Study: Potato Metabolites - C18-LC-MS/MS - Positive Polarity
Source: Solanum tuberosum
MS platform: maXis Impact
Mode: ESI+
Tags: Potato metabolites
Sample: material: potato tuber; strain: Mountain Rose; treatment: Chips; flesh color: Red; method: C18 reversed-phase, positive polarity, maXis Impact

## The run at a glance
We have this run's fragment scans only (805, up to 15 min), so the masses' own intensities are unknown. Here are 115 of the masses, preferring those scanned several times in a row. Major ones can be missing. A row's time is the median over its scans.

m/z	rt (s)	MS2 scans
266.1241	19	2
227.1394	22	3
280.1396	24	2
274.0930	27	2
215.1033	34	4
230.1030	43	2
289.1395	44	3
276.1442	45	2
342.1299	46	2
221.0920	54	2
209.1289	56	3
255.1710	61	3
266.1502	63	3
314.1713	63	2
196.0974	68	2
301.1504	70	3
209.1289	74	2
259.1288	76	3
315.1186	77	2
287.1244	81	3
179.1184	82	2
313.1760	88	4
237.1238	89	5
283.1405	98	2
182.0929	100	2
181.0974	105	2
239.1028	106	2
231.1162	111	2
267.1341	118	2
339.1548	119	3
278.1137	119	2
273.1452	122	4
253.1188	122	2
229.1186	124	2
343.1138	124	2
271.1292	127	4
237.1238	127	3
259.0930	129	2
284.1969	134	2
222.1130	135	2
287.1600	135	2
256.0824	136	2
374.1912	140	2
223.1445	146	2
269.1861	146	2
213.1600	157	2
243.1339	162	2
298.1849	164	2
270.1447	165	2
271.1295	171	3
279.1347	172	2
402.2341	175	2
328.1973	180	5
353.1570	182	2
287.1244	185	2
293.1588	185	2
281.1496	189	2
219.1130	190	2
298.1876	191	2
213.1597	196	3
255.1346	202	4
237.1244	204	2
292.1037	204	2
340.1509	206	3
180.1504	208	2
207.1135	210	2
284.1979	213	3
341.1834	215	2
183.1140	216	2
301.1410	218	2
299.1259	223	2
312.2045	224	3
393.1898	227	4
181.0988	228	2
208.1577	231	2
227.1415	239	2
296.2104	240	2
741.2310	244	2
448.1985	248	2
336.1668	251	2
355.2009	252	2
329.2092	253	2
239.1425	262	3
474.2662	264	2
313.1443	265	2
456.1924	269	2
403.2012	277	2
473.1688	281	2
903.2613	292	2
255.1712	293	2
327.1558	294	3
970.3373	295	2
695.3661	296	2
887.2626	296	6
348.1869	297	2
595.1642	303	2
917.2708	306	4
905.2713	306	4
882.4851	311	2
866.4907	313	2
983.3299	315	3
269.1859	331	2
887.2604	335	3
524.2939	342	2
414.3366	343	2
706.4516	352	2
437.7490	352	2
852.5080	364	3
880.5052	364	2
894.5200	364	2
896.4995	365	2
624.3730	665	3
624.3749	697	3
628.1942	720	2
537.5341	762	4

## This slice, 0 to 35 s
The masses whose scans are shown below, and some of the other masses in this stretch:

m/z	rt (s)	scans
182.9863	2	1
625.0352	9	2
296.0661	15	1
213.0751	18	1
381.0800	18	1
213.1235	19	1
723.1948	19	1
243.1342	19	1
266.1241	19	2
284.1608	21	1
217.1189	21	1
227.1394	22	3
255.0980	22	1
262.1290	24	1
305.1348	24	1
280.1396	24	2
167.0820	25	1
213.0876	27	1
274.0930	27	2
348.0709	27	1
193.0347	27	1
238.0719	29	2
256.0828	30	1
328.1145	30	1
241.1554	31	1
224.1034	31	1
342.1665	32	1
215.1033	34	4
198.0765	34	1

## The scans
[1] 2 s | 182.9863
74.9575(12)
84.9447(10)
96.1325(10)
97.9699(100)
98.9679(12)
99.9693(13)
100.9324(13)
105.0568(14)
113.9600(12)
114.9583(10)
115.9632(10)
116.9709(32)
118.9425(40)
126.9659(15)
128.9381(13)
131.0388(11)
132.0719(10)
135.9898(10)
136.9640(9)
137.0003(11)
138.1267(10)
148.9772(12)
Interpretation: Likely inorganic or metal-containing ion. A better scan would help confirm this. (p = 0.73)

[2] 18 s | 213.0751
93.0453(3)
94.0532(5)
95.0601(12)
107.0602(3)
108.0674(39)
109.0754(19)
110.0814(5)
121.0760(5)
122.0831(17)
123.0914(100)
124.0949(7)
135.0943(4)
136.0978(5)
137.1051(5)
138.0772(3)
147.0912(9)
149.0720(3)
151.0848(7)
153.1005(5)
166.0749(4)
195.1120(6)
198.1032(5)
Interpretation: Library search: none. Formula: undetermined. Low-mass fragments fit 95.0601 C5H7N2+.

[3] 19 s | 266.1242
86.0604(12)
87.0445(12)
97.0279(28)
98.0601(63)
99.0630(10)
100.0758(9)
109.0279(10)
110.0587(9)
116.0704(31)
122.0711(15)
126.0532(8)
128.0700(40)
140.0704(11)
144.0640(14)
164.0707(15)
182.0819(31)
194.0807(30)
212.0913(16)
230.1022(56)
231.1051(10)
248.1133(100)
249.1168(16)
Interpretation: Likely formula C10H19NO7 ([M+H]+, ion C10H20NO7+). (p = 0.95). Class: Carboxylic acids and derivatives.
Chance of each structure for C10H19NO7 [M+H]+:
  1-[(3-carboxypropyl)amino]-1-deoxy-fructofuranose, O=C(O)CCCNCC1(O)OC(CO)C(O)C1O (30%)
  O=C(O)CCCNCC1(O)OCC(O)C(O)C1O (9%)
  O=C(O)CCCNC1C(O)OC(CO)C(O)C1O (6%)
  O=C(O)CCCNCC(=O)C(O)C(O)C(O)CO (4%)
  O=C(O)CCCNCC1OC(O)(CO)C(O)C1O (3%)
  something else (48%)
Assigned peaks:
  86.0604 C4H8NO+ (C6H12O6 lost)
  87.0445 C4H7O2+ (C6H13NO5 lost)
  97.0279 C5H5O2+
  98.0601 C5H8NO+ (C5H12O6 lost)
  100.0758 C5H10NO+ (C5H10O6 lost)
  109.0279 C6H5O2+
  116.0704 C5H10NO2+ (C5H10O5 lost)
  128.0700 C6H10NO2+ (C4H10O5 lost)
  140.0704 C7H10NO2+
  164.0707 C9H10NO2+
  182.0819 C9H12NO3+
  194.0807 C10H12NO3+
  212.0913 C10H14NO4+ (3 H2O lost)
  230.1022 C10H16NO5+ (2 H2O lost)
  248.1133 C10H18NO6+ (H2O lost)

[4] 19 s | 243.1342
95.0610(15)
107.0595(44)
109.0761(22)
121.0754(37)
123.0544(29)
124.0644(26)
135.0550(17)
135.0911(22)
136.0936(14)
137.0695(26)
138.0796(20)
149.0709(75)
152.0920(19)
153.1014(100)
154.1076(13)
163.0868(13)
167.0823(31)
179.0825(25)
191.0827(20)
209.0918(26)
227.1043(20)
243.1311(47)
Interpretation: Likely formula C11H18N2O4 ([M+H]+, ion C11H19N2O4+). (p = 0.74).
Chance of each structure for C11H18N2O4 [M+H]+:
  3-(2-methoxyethoxy)-1-(3-methoxypyrazin-2-yl)propan-1-ol, COCCOCCC(O)c1nccnc1OC (19%)
  something else (81%)
Assigned peaks:
  95.0610 C5H7N2+ (C6H12O4 lost)
  107.0595 C6H7N2+ (C5H12O4 lost)
  109.0761 C6H9N2+ (C5H10O4 lost)
  121.0754 C7H9N2+ (C4H10O4 lost)
  123.0544 C6H7N2O+ (C5H12O3 lost)
  138.0796 C7H10N2O+•
  149.0709 C8H9N2O+
  152.0920 C5H14NO4+ (C6H5N lost)
  153.1014 C8H13N2O+ (C3H6O3 lost)
  163.0868 C9H11N2O+
  167.0823 C8H11N2O2+ (C3H8O2 lost)
  179.0825 C9H11N2O2+
  191.0827 C10H11N2O2+
  209.0918 C10H13N2O3+
  243.1311 C11H19N2O4+ precursor

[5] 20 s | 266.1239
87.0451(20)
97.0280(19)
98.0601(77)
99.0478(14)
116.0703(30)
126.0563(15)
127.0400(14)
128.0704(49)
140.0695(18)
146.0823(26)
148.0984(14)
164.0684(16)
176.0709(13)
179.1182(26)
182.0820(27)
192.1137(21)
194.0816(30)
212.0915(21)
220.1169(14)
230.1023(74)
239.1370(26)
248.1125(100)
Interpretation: Likely formula C10H19NO7 ([M+H]+, ion C10H20NO7+). (p = 0.95).
Chance of each structure for C10H19NO7 [M+H]+:
  1-[(3-carboxypropyl)amino]-1-deoxy-fructofuranose, O=C(O)CCCNCC1(O)OC(CO)C(O)C1O (11%)
  something else (89%)
Assigned peaks:
  87.0451 C4H7O2+ (C6H13NO5 lost)
  97.0280 C5H5O2+
  98.0601 C5H8NO+ (C5H12O6 lost)
  116.0703 C5H10NO2+ (C5H10O5 lost)
  127.0400 C6H7O3+
  128.0704 C6H10NO2+ (C4H10O5 lost)
  140.0695 C7H10NO2+
  176.0709 C10H10NO2+
  182.0820 C9H12NO3+
  194.0816 C10H12NO3+
  212.0915 C10H14NO4+ (3 H2O lost)
  220.1169 C9H18NO5+ (CH2O2 lost)
  230.1023 C10H16NO5+ (2 H2O lost)
  248.1125 C10H18NO6+ (H2O lost)

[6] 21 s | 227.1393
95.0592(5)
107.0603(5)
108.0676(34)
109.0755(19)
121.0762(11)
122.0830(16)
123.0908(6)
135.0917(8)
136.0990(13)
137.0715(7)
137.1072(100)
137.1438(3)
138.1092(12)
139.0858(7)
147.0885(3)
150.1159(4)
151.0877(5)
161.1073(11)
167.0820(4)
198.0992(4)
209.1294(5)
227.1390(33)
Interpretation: Likely formula C11H18N2O3 ([M+H]+, ion C11H19N2O3+). (p = 0.96).
Assigned peaks:
  95.0592 C5H7N2+ (C6H12O3 lost)
  107.0603 C6H7N2+ (C5H12O3 lost)
  108.0676 C6H8N2+•
  109.0755 C6H9N2+ (C5H10O3 lost)
  121.0762 C7H9N2+ (C4H10O3 lost)
  122.0830 C7H10N2+•
  123.0908 C7H11N2+ (C4H8O3 lost)
  136.0990 C8H12N2+•
  137.0715 C7H9N2O+ (C4H10O2 lost)
  137.1072 C8H13N2+ (C3H6O3 lost)
  139.0858 C7H11N2O+ (C4H8O2 lost)
  161.1073 C10H13N2+
  209.1294 C11H17N2O2+ (H2O lost)
  227.1390 C11H19N2O3+ precursor

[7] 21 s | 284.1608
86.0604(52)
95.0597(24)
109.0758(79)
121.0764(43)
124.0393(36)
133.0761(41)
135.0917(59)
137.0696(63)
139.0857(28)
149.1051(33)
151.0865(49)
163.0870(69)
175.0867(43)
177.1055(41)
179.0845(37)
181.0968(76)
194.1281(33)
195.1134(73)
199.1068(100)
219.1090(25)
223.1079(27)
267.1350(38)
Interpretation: Ion formula probably C13H22N3O4+. This ion alone may not settle the call. (p = 0.78).
Assigned peaks:
  86.0604 C4H8NO+ (C9H14N2O3 lost)
  95.0597 C5H7N2+ (C8H15NO4 lost)
  109.0758 C6H9N2+ (C7H13NO4 lost)
  121.0764 C7H9N2+ (C6H13NO4 lost)
  124.0393 C6H6NO2+ (C7H16N2O2 lost)
  133.0761 C8H9N2+ (C5H13NO4 lost)
  137.0696 C7H9N2O+ (C6H13NO3 lost)
  139.0857 C7H11N2O+ (C6H11NO3 lost)
  151.0865 C8H11N2O+ (C5H11NO3 lost)
  163.0870 C9H11N2O+ (C4H11NO3 lost)
  175.0867 C10H11N2O+
  181.0968 C9H13N2O2+ (C4H9NO2 lost)
  194.1281 C10H16N3O+ (C3H6O3 lost)
  195.1134 C10H15N2O2+ (C3H7NO2 lost)
  199.1068 C9H15N2O3+ (C4H7NO lost)
  223.1079 C11H15N2O3+ (C2H7NO lost)
  267.1350 C13H19N2O4+ (NH3 lost)

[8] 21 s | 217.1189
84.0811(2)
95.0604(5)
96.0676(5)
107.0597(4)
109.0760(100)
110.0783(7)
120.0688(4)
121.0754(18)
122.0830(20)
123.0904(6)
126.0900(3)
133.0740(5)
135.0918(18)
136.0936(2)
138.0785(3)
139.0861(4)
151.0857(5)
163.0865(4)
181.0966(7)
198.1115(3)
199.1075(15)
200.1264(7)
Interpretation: The ion is C9H17N2O4+. (p = 0.99). Class: Azoles.
Assigned peaks:
  95.0604 C5H7N2+ (C4H10O4 lost)
  109.0760 C6H9N2+ (C3H8O4 lost)
  121.0754 C7H9N2+
  122.0830 C7H10N2+•
  123.0904 C7H11N2+ (C2H6O4 lost)
  151.0857 C8H11N2O+
  181.0966 C9H13N2O2+ (2 H2O lost)
  199.1075 C9H15N2O3+ (H2O lost)

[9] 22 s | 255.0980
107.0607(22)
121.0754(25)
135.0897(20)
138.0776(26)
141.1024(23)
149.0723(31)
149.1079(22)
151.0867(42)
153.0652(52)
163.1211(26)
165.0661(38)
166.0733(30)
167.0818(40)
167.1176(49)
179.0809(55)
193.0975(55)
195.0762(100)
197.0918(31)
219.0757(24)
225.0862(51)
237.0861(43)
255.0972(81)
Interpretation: The ion is C11H15N2O5+. (p = 0.91).
Assigned peaks:
  107.0607 C6H7N2+ (C5H8O5 lost)
  121.0754 C7H9N2+ (C4H6O5 lost)
  138.0776 C7H10N2O+•
  141.1024 C7H13N2O+ (C4H2O4 lost)
  149.1079 C9H13N2+ (C2H2O5 lost)
  151.0867 C8H11N2O+ (C3H4O4 lost)
  153.0652 C7H9N2O2+ (C4H6O3 lost)
  165.0661 C8H9N2O2+ (C3H6O3 lost)
  166.0733 C8H10N2O2+•
  167.0818 C8H11N2O2+ (C3H4O3 lost)
  167.1176 C9H15N2O+ (C2O4 lost)
  179.0809 C9H11N2O2+ (C2H4O3 lost)
  193.0975 C10H13N2O2+ (CH2O3 lost)
  195.0762 C9H11N2O3+ (C2H4O2 lost)
  197.0918 C9H13N2O3+ (C2H2O2 lost)
  219.0757 C11H11N2O3+ (2 H2O lost)
  225.0862 C10H13N2O4+ (CH2O lost)
  237.0861 C11H13N2O4+ (H2O lost)
  255.0972 C11H15N2O5+ precursor

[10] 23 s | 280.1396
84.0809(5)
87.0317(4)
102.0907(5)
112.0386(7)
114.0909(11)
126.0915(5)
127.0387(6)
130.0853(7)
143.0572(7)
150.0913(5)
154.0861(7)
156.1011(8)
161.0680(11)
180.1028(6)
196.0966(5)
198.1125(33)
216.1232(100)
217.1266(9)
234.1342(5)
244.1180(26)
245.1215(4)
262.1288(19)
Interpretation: Likely formula C11H21NO7 ([M+H]+, ion C11H22NO7+). (p = 0.99). Class: Carboxylic acids and derivatives.
Chance of each structure for C11H21NO7 [M+H]+:
  CC(C)C(NCC(=O)C(O)C(O)C(O)CO)C(=O)O (22%)
  N-(1-Deoxy-1-fructosyl)valine, CC(C)C(NCC1(O)OC(CO)C(O)C1O)C(=O)O (20%)
  N-(1-deoxy-fructopyranos-1-yl)-valine betaine, CC(C)C(NCC1(O)OCC(O)C(O)C1O)C(=O)O (19%)
  CC(C)C(NC(C=O)C(O)C(O)C(O)CO)C(=O)O (8%)
  something else (31%)
Assigned peaks:
  84.0809 C5H10N+ (C6H12O7 lost)
  102.0907 C5H12NO+ (C6H10O6 lost)
  112.0386 C5H6NO2+
  114.0909 C6H12NO+ (C5H10O6 lost)
  126.0915 C7H12NO+ (C4H10O6 lost)
  127.0387 C6H7O3+
  130.0853 C6H12NO2+ (C5H10O5 lost)
  150.0913 C9H12NO+
  154.0861 C8H12NO2+
  156.1011 C8H14NO2+ (C3H8O5 lost)
  180.1028 C10H14NO2+
  196.0966 C10H14NO3+
  198.1125 C10H16NO3+
  216.1232 C10H18NO4+ (CH2O2 + H2O lost)
  234.1342 C10H20NO5+ (CH2O2 lost)
  244.1180 C11H18NO5+ (2 H2O lost)
  262.1288 C11H20NO6+ (H2O lost)

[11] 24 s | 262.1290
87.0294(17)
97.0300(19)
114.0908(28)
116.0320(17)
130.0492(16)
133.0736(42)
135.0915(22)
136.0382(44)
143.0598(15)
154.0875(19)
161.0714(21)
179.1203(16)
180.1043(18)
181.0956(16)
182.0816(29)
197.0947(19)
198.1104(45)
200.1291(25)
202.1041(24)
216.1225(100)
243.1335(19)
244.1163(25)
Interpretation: Elutes with scan 10, and the two masses fit one molecule, C11H21NO7, as [M+H]+ there and [M+H-H2O]+ here. The ion is then C11H20NO6+.

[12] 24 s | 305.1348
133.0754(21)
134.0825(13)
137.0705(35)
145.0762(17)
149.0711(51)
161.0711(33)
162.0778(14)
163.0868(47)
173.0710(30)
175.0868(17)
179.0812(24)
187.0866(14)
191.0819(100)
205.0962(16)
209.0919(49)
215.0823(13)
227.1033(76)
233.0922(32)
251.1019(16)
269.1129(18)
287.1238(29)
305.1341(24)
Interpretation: C12H20N2O7, [M+H]+: Deoxyfructosazine or an isomer (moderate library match). OCC(O)C(O)Cc1cnc(C(O)C(O)C(O)CO)cn1.
Assigned peaks:
  133.0754 C8H9N2+
  137.0705 C7H9N2O+ (C5H12O6 lost)
  145.0762 C9H9N2+
  149.0711 C8H9N2O+
  161.0711 C9H9N2O+
  162.0778 C9H10N2O+•
  163.0868 C9H11N2O+
  173.0710 C10H9N2O+
  175.0868 C10H11N2O+
  179.0812 C9H11N2O2+
  187.0866 C11H11N2O+
  191.0819 C10H11N2O2+
  209.0919 C10H13N2O3+
  227.1033 C10H15N2O4+ (C2H6O3 lost)
  233.0922 C12H13N2O3+
  269.1129 C12H17N2O5+ (2 H2O lost)
  287.1238 C12H19N2O6+ (H2O lost)
  305.1341 C12H21N2O7+ precursor

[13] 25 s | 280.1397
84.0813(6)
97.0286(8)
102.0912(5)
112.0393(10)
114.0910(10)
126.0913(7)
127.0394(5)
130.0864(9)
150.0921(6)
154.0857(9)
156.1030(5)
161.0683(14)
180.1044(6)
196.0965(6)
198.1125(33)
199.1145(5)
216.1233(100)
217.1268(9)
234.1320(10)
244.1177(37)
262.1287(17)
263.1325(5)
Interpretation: Likely formula C11H21NO7 ([M+H]+, ion C11H22NO7+). (p = 0.99). Class: Carboxylic acids and derivatives.
Chance of each structure for C11H21NO7 [M+H]+:
  CC(C)C(NCC(=O)C(O)C(O)C(O)CO)C(=O)O (22%)
  N-(1-Deoxy-1-fructosyl)valine, CC(C)C(NCC1(O)OC(CO)C(O)C1O)C(=O)O (20%)
  N-(1-deoxy-fructopyranos-1-yl)-valine betaine, CC(C)C(NCC1(O)OCC(O)C(O)C1O)C(=O)O (19%)
  CC(C)C(NC(C=O)C(O)C(O)C(O)CO)C(=O)O (8%)
  something else (31%)
Assigned peaks:
  84.0813 C5H10N+ (C6H12O7 lost)
  97.0286 C5H5O2+
  102.0912 C5H12NO+ (C6H10O6 lost)
  112.0393 C5H6NO2+
  114.0910 C6H12NO+ (C5H10O6 lost)
  126.0913 C7H12NO+ (C4H10O6 lost)
  127.0394 C6H7O3+
  130.0864 C6H12NO2+ (C5H10O5 lost)
  150.0921 C9H12NO+
  154.0857 C8H12NO2+
  156.1030 C8H14NO2+ (C3H8O5 lost)
  196.0965 C10H14NO3+
  198.1125 C10H16NO3+
  216.1233 C10H18NO4+ (CH2O2 + H2O lost)
  234.1320 C10H20NO5+ (CH2O2 lost)
  244.1177 C11H18NO5+ (2 H2O lost)
  262.1287 C11H20NO6+ (H2O lost)

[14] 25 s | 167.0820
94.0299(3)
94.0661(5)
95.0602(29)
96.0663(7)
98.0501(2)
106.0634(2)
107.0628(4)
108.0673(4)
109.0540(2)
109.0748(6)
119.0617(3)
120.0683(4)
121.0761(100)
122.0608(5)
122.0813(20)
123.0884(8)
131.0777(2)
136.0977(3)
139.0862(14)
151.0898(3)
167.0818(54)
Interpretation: Likely formula C8H10N2O2 ([M+H]+, ion C8H11N2O2+). (p = 0.84).
Assigned peaks:
  94.0661 C6H8N+ (C2H3NO2 lost)
  95.0602 C5H7N2+ (C3H4O2 lost)
  109.0748 C6H9N2+ (C2H2O2 lost)
  121.0761 C7H9N2+ (CH2O2 lost)
  122.0608 C7H8NO+ (CH3NO lost)
  139.0862 C7H11N2O+ (CO lost)
  167.0818 C8H11N2O2+ precursor

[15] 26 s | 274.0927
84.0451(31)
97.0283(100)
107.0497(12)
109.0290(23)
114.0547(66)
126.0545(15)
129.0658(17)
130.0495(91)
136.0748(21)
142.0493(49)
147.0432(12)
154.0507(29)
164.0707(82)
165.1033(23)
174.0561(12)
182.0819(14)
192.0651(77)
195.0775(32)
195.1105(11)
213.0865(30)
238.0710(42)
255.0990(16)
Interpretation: Likely formula C11H15NO7 ([M+H]+, ion C11H16NO7+). (p = 0.72). Class: Carboxylic acids and derivatives.
Chance of each structure for C11H17NO8 [M+H-H2O]+:
  O=C(O)C1CCC(=O)N1CC1(O)OCC(O)C(O)C1O (8%)
  N-Fructosyl pyroglutamate, O=C(O)C1CCC(=O)N1CC1(O)OC(CO)C(O)C1O (7%)
  something else (85%)
Assigned peaks:
  84.0451 C4H6NO+ (C7H10O6 lost)
  97.0283 C5H5O2+ (C6H11NO5 lost)
  107.0497 C7H7O+ (C4H9NO6 lost)
  109.0290 C6H5O2+ (C5H11NO5 lost)
  114.0547 C5H8NO2+ (C6H8O5 lost)
  126.0545 C6H8NO2+ (C5H8O5 lost)
  130.0495 C5H8NO3+ (C6H8O4 lost)
  136.0748 C8H10NO+ (C3H6O6 lost)
  142.0493 C6H8NO3+ (C5H8O4 lost)
  147.0432 C9H7O2+
  154.0507 C7H8NO3+ (C4H8O4 lost)
  164.0707 C9H10NO2+ (C2H6O5 lost)
  174.0561 C10H8NO2+
  182.0819 C9H12NO3+ (C2H4O4 lost)
  192.0651 C10H10NO3+
  238.0710 C11H12NO5+ (2 H2O lost)

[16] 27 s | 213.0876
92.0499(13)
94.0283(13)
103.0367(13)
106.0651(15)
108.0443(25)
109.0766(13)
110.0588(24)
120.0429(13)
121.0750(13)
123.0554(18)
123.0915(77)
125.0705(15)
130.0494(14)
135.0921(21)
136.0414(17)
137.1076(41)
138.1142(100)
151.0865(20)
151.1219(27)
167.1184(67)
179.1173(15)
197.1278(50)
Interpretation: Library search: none. Formula: undetermined. Low-mass fragments fit 137.1076 C8H13N2+, 130.0494 C5H8NO3+, 123.0915 C7H11N2+, 109.0766 C6H9N2+, 106.0651 C7H8N+, 92.0499 C6H6N+.

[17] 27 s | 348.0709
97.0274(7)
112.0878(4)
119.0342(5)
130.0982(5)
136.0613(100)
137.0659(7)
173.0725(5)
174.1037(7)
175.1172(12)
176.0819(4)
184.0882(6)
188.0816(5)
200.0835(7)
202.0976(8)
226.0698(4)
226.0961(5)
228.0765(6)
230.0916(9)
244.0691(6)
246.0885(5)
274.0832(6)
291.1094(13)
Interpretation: adenosine 5'-monophosphate, Nc1ncnc2c1ncn2C1OC(COP(=O)(O)O)C(O)C1O or a close isomer (C10H14N5O7P, [M+H]+). (p = 0.94).
Chance of each structure for C10H14N5O7P [M+H]+:
  adenosine 5'-monophosphate, Nc1ncnc2c1ncn2C1OC(COP(=O)(O)O)C(O)C1O (45%)
  2'-Adenylic acid, Nc1ncnc2c1ncn2C1OC(CO)C(O)C1OP(=O)(O)O (6%)
  Nc1ncnc2c1ncn2C1OC(CO)C2OP(O)(O)(O)OC21 (6%)
  7-(5-O-phosphono-ribofuranosyl)-7H-purin-2-amine, N=c1nc2ncn(C3OC(COP(=O)(O)O)C(O)C3O)c2c[nH]1 (5%)
  3'-AMP, Nc1ncnc2c1ncn2C1OC(CO)C(OP(=O)(O)O)C1O (4%)
  something else (34%)
Assigned peaks:
  97.0274 C5H5O2+
  112.0878 C5H10N3+
  130.0982 C5H12N3O+
  174.1037 C10H12N3+ (H3N2O7P lost)
  176.0819 C9H10N3O+ (CH5N2O6P lost)
  188.0816 C10H10N3O+ (H5N2O6P lost)

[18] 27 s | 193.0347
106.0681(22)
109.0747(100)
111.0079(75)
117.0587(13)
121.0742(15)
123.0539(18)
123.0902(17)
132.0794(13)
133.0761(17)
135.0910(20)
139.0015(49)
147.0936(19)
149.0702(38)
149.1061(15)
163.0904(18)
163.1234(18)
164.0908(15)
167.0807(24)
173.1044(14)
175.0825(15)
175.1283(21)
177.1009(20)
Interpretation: Ion formula probably C6H9O7+. Much of the strong signal is not assigned to this ion.

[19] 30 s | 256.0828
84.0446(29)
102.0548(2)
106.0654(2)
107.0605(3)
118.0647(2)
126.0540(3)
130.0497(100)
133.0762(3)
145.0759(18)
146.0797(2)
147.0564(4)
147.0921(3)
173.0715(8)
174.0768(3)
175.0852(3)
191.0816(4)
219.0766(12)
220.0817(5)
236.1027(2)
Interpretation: Comes out with scan 15, and the two masses fit one molecule, C11H15NO7, as [M+H]+ there and [M+H-H2O]+ here. Without that clue: [M+H]+ of C11H13NO6; best candidate, uncertain: ribosylnicotinic acid, O=C([O-])c1ccc[n+](C2OC(CO)C(O)C2O)c1. A better scan would help confirm this. (p = 0.57).
Chance of each structure for C11H13NO6 [M+H]+:
  ribosylnicotinic acid, O=C([O-])c1ccc[n+](C2OC(CO)C(O)C2O)c1 (57%)
  something else (43%)
Assigned peaks:
  84.0446 C4H6NO+ (C7H8O5 lost)
  130.0497 C5H8NO3+ (C6H6O3 lost)

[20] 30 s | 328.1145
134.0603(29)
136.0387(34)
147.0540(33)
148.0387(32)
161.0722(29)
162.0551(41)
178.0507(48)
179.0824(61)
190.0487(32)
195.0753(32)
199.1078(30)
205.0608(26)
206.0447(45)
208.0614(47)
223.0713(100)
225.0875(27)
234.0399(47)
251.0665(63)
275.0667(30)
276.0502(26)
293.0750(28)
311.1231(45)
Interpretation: Likely formula C13H17N3O7 ([M+H]+, ion C13H18N3O7+). (p = 0.89).
Assigned peaks:
  134.0603 C8H8NO+ (C5H10N2O6 lost)
  136.0387 C7H6NO2+ (C6H12N2O5 lost)
  147.0540 C8H7N2O+ (C5H11NO6 lost)
  148.0387 C8H6NO2+ (C5H12N2O5 lost)
  162.0551 C9H8NO2+ (C4H10N2O5 lost)
  178.0507 C9H8NO3+ (C4H10N2O4 lost)
  179.0824 C9H11N2O2+ (C4H7NO5 lost)
  190.0487 C10H8NO3+ (C3H10N2O4 lost)
  195.0753 C9H11N2O3+ (C4H7NO4 lost)
  199.1078 C9H15N2O3+ (C4H3NO4 lost)
  205.0608 C10H9N2O3+ (C3H9NO4 lost)
  206.0447 C10H8NO4+ (C3H10N2O3 lost)
  208.0614 C10H10NO4+ (C3H8N2O3 lost)
  223.0713 C10H11N2O4+ (C3H7NO3 lost)
  225.0875 C10H13N2O4+ (C3H5NO3 lost)
  234.0399 C11H8NO5+
  251.0665 C11H11N2O5+ (C2H7NO2 lost)
  275.0667 C13H11N2O5+ (2 H2O + NH3 lost)
  293.0750 C13H13N2O6+ (H2O + NH3 lost)

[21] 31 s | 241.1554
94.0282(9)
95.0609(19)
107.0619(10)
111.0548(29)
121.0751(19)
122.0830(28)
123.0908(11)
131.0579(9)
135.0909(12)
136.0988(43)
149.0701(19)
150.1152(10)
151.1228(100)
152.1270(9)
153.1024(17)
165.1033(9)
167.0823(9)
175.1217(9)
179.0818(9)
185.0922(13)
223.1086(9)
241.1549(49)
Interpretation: Likely formula C12H20N2O3 ([M+H]+, ion C12H21N2O3+). (p = 0.90).
Assigned peaks:
  94.0282 C5H4NO+ (C7H17NO2 lost)
  95.0609 C5H7N2+ (C7H14O3 lost)
  111.0548 C5H7N2O+ (C7H14O2 lost)
  121.0751 C7H9N2+ (C5H12O3 lost)
  122.0830 C7H10N2+•
  123.0908 C7H11N2+ (C5H10O3 lost)
  136.0988 C8H12N2+•
  151.1228 C9H15N2+ (C3H6O3 lost)
  153.1024 C8H13N2O+ (C4H8O2 lost)
  165.1033 C9H13N2O+ (C3H8O2 lost)
  167.0823 C8H11N2O2+ (C4H10O lost)
  175.1217 C11H15N2+
  179.0818 C9H11N2O2+
  185.0922 C8H13N2O3+ (C4H8 lost)
  241.1549 C12H21N2O3+ precursor

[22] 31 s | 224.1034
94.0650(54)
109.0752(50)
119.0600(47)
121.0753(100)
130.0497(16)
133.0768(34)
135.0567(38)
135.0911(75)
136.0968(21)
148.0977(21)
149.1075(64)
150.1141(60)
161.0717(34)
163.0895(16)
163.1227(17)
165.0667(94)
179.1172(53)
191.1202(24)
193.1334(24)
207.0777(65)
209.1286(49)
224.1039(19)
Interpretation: Likely formula C10H13N3O3 ([M+H]+, ion C10H14N3O3+). (p = 0.84).
Assigned peaks:
  94.0650 C6H8N+ (C4H6N2O3 lost)
  109.0752 C6H9N2+ (C4H5NO3 lost)
  119.0600 C7H7N2+ (C3H7NO3 lost)
  121.0753 C7H9N2+ (C3H5NO3 lost)
  130.0497 C5H8NO3+ (C5H6N2 lost)
  133.0768 C8H9N2+ (C2H5NO3 lost)
  149.1075 C9H13N2+ (CHNO3 lost)
  150.1141 C9H14N2+•
  161.0717 C9H9N2O+ (CH5NO2 lost)
  165.0667 C8H9N2O2+ (C2H5NO lost)
  207.0777 C10H11N2O3+ (NH3 lost)
  224.1039 C10H14N3O3+ precursor

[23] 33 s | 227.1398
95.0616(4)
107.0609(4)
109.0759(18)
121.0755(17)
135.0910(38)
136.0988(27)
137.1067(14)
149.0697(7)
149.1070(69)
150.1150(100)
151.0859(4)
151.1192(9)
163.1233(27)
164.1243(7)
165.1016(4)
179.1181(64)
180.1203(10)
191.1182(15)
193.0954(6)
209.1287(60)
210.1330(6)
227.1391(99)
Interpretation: Likely formula C11H18N2O3 ([M+H]+, ion C11H19N2O3+). (p = 0.98).
Assigned peaks:
  109.0759 C6H9N2+ (C5H10O3 lost)
  121.0755 C7H9N2+ (C4H10O3 lost)
  136.0988 C8H12N2+•
  137.1067 C8H13N2+ (C3H6O3 lost)
  149.0697 C8H9N2O+
  149.1070 C9H13N2+ (C2H6O3 lost)
  150.1150 C9H14N2+•
  163.1233 C10H15N2+ (CH2O2 + H2O lost)
  179.1181 C10H15N2O+ (CH4O2 lost)
  191.1182 C11H15N2O+ (2 H2O lost)
  209.1287 C11H17N2O2+ (H2O lost)
  227.1391 C11H19N2O3+ precursor

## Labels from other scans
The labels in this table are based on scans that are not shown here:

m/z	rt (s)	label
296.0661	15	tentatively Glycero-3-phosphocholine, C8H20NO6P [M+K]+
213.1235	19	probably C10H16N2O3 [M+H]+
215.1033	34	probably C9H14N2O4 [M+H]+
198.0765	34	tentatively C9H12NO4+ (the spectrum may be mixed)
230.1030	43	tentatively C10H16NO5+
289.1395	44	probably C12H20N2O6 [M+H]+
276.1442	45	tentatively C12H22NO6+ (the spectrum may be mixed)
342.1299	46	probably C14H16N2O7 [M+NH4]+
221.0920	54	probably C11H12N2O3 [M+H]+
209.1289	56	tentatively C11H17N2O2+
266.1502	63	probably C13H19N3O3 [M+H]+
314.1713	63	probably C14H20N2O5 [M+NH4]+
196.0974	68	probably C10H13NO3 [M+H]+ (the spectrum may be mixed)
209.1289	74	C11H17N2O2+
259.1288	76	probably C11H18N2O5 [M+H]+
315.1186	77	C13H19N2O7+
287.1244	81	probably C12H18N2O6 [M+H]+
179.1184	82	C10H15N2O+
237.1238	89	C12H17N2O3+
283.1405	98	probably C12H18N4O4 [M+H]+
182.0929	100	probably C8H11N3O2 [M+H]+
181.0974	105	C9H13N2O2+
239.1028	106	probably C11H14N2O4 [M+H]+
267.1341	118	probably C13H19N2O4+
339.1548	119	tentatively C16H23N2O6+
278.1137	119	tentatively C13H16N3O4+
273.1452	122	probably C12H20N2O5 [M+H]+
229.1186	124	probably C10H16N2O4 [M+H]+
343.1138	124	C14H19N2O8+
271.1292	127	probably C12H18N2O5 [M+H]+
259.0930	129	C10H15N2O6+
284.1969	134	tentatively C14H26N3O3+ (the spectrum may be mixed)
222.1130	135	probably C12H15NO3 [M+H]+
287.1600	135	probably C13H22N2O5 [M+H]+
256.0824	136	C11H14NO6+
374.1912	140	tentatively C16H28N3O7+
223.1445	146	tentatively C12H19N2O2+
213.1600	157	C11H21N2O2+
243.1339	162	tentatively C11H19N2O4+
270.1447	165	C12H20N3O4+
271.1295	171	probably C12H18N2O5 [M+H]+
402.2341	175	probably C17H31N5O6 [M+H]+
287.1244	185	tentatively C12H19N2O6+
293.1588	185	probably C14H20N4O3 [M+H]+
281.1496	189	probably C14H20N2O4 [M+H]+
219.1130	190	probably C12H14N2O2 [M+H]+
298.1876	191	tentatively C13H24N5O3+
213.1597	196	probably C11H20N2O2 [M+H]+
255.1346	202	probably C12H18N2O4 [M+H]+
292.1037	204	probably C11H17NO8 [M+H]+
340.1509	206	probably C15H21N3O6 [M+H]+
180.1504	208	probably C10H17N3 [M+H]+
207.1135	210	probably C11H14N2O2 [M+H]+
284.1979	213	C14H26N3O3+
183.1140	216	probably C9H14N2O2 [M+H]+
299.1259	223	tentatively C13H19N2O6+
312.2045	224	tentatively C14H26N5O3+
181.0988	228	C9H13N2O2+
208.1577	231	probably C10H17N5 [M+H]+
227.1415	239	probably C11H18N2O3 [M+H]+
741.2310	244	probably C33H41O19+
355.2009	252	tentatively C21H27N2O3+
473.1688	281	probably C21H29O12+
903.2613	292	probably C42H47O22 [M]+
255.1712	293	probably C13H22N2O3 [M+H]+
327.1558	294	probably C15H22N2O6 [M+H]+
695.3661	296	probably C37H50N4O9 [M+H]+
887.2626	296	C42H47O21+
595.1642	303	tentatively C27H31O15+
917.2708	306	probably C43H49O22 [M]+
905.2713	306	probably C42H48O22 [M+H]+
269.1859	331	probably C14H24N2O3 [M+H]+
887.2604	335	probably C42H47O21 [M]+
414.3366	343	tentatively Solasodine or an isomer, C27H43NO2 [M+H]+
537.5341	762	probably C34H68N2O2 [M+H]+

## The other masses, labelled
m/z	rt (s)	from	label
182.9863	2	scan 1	probably an inorganic or metal-containing ion
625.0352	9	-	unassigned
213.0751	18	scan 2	unassigned
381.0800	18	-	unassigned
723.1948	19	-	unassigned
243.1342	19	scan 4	probably C11H18N2O4 [M+H]+
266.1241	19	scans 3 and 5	probably C10H19NO7 [M+H]+
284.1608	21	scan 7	tentatively C13H22N3O4+
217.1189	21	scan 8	C9H17N2O4+
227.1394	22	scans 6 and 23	probably C11H18N2O3 [M+H]+
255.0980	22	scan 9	C11H15N2O5+
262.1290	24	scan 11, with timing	probably [M+H-H2O]+ of the molecule that gives 280.1396 (C11H21NO7)
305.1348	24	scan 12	tentatively Deoxyfructosazine or an isomer, C12H20N2O7 [M+H]+
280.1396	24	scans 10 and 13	probably C11H21NO7 [M+H]+
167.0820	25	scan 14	probably C8H10N2O2 [M+H]+
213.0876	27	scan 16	unassigned
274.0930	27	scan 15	probably C11H15NO7 [M+H]+
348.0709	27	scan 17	adenosine 5'-monophosphate or an isomer, C10H14N5O7P [M+H]+
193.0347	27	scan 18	tentatively C6H9O7+ (the spectrum may be mixed)
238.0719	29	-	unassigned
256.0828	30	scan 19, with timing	tentatively ribosylnicotinic acid, C11H13NO6 [M+H]+, though it may just be [M+H-H2O]+ of the molecule that gives 274.0930 (C11H15NO7)
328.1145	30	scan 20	probably C13H17N3O7 [M+H]+
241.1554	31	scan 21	probably C12H20N2O3 [M+H]+
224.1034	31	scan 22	probably C10H13N3O3 [M+H]+
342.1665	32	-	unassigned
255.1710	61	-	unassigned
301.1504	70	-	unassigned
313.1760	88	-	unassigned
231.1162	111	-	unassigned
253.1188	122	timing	probably [M+H-H2O]+ of the molecule that gives 271.1292 (C12H18N2O5)
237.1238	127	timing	probably [M+H-2H2O]+ of the molecule that gives 273.1452 (C12H20N2O5)
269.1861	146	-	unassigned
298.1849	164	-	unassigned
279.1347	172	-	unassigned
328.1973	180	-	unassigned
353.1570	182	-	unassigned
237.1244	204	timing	probably [M+H-H2O]+ of the molecule that gives 255.1346 (C12H18N2O4)
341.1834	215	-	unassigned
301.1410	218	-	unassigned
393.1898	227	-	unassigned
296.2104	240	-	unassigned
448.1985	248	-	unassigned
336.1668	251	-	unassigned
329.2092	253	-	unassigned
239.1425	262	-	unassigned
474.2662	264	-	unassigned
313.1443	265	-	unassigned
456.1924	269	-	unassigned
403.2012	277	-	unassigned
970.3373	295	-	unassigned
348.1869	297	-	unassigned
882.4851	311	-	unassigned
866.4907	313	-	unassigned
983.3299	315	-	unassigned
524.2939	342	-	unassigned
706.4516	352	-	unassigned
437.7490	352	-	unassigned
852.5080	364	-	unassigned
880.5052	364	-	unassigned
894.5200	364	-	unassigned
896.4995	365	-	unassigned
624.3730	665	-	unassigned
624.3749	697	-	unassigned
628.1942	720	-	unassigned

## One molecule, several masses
- At 24 s, 2 masses probably come from one molecule, C11H21NO7: 280.1396 [M+H]+ and 262.1290 [M+H-H2O]+.
- At 122 s, 2 masses probably come from one molecule, C12H20N2O5: 273.1452 [M+H]+ and 237.1238 [M+H-2H2O]+.
- At 127 s, 2 masses probably come from one molecule, C12H18N2O5: 271.1292 [M+H]+ and 253.1188 [M+H-H2O]+.
- At 202 s, 2 masses probably come from one molecule, C12H18N2O4: 255.1346 [M+H]+ and 237.1244 [M+H-H2O]+.